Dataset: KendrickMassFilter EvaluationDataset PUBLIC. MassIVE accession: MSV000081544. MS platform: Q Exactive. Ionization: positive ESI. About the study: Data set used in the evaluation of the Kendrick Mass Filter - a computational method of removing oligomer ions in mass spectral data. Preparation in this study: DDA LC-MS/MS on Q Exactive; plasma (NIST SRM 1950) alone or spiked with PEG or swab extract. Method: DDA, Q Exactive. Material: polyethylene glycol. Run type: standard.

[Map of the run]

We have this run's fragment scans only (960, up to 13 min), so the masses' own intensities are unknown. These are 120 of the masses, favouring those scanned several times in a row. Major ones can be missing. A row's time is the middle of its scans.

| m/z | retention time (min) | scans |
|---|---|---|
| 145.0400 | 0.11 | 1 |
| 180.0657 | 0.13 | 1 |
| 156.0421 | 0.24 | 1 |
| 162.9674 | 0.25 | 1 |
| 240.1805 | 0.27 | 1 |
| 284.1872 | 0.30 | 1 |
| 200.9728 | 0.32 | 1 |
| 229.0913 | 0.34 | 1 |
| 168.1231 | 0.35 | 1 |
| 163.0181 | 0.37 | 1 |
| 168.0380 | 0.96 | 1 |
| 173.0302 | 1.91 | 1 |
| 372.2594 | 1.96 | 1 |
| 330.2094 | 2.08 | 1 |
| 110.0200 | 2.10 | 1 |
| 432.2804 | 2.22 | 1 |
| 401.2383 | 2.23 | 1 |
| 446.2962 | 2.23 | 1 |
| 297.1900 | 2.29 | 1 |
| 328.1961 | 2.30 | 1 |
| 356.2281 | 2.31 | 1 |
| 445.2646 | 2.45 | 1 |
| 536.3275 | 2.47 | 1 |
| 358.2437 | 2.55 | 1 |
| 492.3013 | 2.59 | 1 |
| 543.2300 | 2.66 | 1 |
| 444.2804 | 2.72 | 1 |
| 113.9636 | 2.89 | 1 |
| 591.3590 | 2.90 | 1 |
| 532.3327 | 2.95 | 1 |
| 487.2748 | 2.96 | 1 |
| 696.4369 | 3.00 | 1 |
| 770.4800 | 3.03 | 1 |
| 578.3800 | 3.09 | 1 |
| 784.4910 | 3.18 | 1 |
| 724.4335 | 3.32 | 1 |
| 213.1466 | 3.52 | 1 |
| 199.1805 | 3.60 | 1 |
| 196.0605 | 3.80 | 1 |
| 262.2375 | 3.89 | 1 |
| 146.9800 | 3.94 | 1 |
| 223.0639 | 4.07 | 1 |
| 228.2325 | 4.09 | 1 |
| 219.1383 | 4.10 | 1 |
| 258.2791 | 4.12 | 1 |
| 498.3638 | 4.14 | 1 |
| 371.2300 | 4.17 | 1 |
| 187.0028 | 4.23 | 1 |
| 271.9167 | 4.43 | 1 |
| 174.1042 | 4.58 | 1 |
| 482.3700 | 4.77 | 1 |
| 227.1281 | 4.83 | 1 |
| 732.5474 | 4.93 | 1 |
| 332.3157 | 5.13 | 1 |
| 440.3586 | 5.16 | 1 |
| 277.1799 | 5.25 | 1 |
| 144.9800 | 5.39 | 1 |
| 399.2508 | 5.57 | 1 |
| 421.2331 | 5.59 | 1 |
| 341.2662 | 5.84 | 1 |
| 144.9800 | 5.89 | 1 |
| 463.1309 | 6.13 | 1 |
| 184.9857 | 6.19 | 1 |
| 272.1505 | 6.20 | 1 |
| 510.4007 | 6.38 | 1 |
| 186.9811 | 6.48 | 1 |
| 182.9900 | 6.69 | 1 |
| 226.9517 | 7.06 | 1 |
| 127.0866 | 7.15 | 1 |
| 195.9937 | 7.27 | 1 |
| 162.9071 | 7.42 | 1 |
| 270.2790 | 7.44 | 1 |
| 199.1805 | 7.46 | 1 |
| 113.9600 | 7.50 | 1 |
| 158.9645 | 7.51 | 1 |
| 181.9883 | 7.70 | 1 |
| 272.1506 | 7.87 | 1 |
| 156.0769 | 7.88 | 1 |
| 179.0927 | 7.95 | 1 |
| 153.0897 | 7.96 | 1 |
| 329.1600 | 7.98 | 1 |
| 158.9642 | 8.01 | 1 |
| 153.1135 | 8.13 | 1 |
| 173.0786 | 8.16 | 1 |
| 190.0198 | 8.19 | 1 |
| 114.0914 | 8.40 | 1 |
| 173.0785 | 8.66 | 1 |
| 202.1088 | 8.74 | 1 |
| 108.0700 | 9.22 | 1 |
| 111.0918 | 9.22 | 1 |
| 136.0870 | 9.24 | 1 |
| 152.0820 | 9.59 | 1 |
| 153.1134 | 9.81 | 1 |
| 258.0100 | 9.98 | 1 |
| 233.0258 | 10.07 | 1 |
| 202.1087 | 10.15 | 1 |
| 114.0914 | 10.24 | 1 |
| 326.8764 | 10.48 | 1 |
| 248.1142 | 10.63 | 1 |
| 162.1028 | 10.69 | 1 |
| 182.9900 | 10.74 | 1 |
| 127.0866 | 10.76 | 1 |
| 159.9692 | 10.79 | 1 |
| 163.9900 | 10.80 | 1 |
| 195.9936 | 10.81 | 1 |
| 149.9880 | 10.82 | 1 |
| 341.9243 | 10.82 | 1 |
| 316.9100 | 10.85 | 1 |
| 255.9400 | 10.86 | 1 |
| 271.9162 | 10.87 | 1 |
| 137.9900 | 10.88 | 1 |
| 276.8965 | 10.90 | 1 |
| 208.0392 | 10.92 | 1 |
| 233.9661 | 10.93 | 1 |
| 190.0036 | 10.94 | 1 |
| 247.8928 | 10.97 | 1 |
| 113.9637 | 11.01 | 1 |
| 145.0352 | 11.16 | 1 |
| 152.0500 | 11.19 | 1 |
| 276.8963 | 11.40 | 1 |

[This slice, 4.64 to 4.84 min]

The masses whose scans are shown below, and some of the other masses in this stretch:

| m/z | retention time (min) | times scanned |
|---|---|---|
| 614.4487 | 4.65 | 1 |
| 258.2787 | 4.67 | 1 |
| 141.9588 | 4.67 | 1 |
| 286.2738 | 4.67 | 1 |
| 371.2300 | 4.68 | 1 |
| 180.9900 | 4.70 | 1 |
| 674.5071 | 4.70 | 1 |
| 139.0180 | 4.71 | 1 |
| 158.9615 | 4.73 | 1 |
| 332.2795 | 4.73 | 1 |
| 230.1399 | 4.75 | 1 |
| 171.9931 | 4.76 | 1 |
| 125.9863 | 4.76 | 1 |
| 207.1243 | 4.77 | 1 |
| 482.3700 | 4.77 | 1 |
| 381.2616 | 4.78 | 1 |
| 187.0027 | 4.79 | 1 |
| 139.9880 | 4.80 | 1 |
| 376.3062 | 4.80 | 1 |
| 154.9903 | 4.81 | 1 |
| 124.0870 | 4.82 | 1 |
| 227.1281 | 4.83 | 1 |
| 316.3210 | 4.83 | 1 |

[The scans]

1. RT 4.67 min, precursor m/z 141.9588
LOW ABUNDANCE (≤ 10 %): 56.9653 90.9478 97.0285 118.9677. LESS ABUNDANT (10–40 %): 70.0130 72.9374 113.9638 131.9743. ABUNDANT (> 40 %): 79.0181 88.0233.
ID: Reads as inorganic or metal-containing ion. Confidence 0.80.

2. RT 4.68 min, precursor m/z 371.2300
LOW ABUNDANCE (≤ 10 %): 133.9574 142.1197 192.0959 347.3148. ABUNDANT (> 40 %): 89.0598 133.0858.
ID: By mass alone: 133.0858 C6H13O3+, 89.0598 C4H9O2+. Possible markers: 133.0858 (polyethylene glycol unit), 89.0598 (polyethylene glycol unit).

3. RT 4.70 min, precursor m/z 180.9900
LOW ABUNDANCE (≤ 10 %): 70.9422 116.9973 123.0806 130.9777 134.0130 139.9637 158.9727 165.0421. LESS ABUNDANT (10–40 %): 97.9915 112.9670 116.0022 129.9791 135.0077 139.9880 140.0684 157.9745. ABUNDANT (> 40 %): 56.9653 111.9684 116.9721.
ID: Reads as inorganic or metal-containing ion. Confidence 0.80.

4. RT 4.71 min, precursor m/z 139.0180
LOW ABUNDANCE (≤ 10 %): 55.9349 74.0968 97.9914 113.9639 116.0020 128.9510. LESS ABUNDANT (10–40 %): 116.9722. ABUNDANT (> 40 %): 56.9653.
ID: Reads as inorganic or metal-containing ion. Confidence 0.80.

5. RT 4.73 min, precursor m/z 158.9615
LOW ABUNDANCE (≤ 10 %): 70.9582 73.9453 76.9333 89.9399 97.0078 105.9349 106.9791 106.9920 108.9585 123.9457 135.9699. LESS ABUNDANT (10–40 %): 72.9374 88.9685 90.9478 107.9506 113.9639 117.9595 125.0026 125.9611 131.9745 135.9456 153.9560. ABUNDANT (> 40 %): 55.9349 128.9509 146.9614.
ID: Reads as salt cluster ion. Confidence 0.80.

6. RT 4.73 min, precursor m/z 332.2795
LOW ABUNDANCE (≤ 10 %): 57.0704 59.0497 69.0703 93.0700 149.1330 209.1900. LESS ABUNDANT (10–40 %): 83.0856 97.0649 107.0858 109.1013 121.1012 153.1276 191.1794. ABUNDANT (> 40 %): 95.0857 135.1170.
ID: C18H38NO4+; most likely C18H34O4 as [M+NH4]+. No structure assigned. Confidence 0.89.
Peak assignments:
- 153.1276 C10H17O+
- 149.1330 C11H17+
- 135.1170 C10H15+
- 121.1012 C9H13+
- 109.1013 C8H13+
- 107.0858 C8H11+
- 97.0649 C6H9O+
- 95.0857 C7H11+
- 93.0700 C7H9+
- 83.0856 C6H11+
- 69.0703 C5H9+
- 59.0497 C3H7O+
- 57.0704 C4H9+
Structure candidates for C18H34O4 [M+NH4]+, most likely first:
- CC(C)CC(C)(C#CC(C)(CC(C)C)OCCO)OCCO, p=29%
- none of these, p=71%

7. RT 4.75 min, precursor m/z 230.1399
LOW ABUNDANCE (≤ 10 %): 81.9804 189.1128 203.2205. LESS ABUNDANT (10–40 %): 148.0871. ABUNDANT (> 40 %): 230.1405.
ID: Ion formula probably C12H16N5+. Confidence 0.88.
Peak assignments:
- 230.1405 precursor
- 189.1128 C10H13N4+ (C2H3N lost)
- 148.0871 C8H10N3+ (C4H6N2 lost)

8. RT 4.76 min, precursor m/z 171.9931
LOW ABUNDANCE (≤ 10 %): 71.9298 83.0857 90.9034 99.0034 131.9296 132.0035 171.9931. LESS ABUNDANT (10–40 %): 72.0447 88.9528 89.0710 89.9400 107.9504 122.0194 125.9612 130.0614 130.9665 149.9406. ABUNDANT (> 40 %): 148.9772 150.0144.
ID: Reads as inorganic or metal-containing ion. Confidence 0.80.

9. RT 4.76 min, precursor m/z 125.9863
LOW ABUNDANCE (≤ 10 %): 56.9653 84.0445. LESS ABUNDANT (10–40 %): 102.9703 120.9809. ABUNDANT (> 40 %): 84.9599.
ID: Likely calcium adduct ion: CaC3H4NO2+. Confidence 0.65.

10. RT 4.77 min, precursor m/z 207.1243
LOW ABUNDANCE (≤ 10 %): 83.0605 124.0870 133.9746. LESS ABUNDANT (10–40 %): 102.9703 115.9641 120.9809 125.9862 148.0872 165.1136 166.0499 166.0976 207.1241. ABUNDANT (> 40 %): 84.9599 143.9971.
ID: Ion formula probably C10H15N4O+. The call may need more than this one scan. Some main peaks are unassigned, so the spectrum may be mixed.

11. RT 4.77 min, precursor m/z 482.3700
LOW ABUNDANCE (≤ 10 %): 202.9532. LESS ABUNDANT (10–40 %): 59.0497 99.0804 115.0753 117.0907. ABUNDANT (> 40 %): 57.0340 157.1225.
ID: C24H52NO8+; most likely C24H48O8 as [M+NH4]+. No structure assigned. Confidence 0.88. Class: Organooxygen compounds.
Peak assignments:
- 157.1225 C9H17O2+
- 117.0907 C6H13O2+
- 115.0753 C6H11O2+
- 99.0804 C6H11O+
- 59.0497 C3H7O+
- 57.0340 C3H5O+
Structure candidates for C24H48O8 [M+NH4]+, most likely first:
- C=CCOCC(C)OCC(C)OCC(C)OCC(C)OCC(C)OCC(C)OCC(C)O (in silico), p=22%
- none of these, p=78%

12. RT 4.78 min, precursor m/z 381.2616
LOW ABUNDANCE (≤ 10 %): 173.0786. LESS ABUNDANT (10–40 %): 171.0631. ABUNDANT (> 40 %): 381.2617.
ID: Ion formula probably C20H38NaO5+. Confidence 0.71.
Peak assignments:
- 381.2617 precursor
- 173.0786 C6H14NaO4+
- 171.0631 C6H12NaO4+

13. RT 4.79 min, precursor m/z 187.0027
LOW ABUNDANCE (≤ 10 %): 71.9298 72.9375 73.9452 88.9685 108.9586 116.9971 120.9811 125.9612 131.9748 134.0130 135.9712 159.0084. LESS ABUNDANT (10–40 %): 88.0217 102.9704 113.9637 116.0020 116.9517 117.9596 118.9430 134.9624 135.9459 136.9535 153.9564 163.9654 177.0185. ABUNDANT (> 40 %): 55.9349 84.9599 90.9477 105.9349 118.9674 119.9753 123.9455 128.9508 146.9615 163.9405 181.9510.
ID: Reads as inorganic or metal-containing ion. Confidence 0.80.

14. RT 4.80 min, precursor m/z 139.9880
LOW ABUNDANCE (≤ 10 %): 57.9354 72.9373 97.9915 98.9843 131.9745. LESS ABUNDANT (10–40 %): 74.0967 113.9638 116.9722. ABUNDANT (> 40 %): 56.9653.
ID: Reads as inorganic or metal-containing ion. Confidence 0.80.

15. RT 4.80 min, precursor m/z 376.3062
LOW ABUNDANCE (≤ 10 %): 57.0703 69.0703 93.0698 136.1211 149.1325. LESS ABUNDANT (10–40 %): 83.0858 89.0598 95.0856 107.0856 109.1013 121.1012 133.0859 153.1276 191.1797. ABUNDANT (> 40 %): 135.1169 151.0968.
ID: C20H42NO5+; most likely C20H38O5 as [M+NH4]+. No structure assigned. Confidence 0.89.
Peak assignments:
- 191.1797 C14H23+
- 153.1276 C10H17O+
- 151.0968 C6H15O4+
- 149.1325 C11H17+
- 135.1169 C10H15+
- 121.1012 C9H13+
- 109.1013 C8H13+
- 107.0856 C8H11+
- 95.0856 C7H11+
- 93.0698 C7H9+
- 83.0858 C6H11+
- 69.0703 C5H9+
- 57.0703 C4H9+

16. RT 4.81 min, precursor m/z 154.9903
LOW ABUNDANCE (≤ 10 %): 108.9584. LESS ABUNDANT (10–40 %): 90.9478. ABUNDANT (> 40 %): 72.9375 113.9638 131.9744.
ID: Reads as inorganic or metal-containing ion. Confidence 0.80.

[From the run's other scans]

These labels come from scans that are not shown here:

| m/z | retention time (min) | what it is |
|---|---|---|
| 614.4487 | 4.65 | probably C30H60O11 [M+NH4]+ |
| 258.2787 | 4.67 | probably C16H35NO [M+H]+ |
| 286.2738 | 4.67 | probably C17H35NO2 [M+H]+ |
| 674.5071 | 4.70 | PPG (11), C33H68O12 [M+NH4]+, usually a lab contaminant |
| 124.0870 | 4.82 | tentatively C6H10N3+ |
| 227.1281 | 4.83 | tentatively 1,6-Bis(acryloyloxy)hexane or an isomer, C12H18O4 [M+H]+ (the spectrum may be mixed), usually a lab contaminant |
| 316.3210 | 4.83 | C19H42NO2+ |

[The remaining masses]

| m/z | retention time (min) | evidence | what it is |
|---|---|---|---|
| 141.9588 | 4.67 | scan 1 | probably an inorganic or metal-containing ion |
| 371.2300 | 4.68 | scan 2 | unknown |
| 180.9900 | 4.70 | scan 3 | probably an inorganic or metal-containing ion |
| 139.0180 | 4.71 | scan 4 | probably an inorganic or metal-containing ion |
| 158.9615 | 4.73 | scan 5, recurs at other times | probably a salt cluster ion (perhaps background, or a peak's tail) |
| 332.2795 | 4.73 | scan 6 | probably C18H34O4 [M+NH4]+ |
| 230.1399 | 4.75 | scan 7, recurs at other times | tentatively C12H16N5+ (perhaps background, or a peak's tail) |
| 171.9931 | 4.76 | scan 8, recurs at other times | probably an inorganic or metal-containing ion (perhaps background, or a peak's tail) |
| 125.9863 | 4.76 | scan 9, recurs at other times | probably a calcium adduct ion (perhaps background, or a peak's tail) |
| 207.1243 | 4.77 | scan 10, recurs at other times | tentatively C10H15N4O+ (the spectrum may be mixed) (perhaps background, or a peak's tail) |
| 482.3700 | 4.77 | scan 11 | probably C24H48O8 [M+NH4]+ |
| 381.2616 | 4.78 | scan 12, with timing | probably [M+Na]+ of the molecule that gives 376.3062 (C20H38O5) |
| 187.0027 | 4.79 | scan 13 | probably an inorganic or metal-containing ion |
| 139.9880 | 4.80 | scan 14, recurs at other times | probably an inorganic or metal-containing ion (perhaps background, or a peak's tail) |
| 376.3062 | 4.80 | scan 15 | probably C20H38O5 [M+NH4]+ |
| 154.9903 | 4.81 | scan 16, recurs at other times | probably an inorganic or metal-containing ion (perhaps background, or a peak's tail) |

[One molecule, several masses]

- At 4.80 min, 2 masses probably come from one molecule, C20H38O5: 376.3062 [M+NH4]+ and 381.2616 [M+Na]+.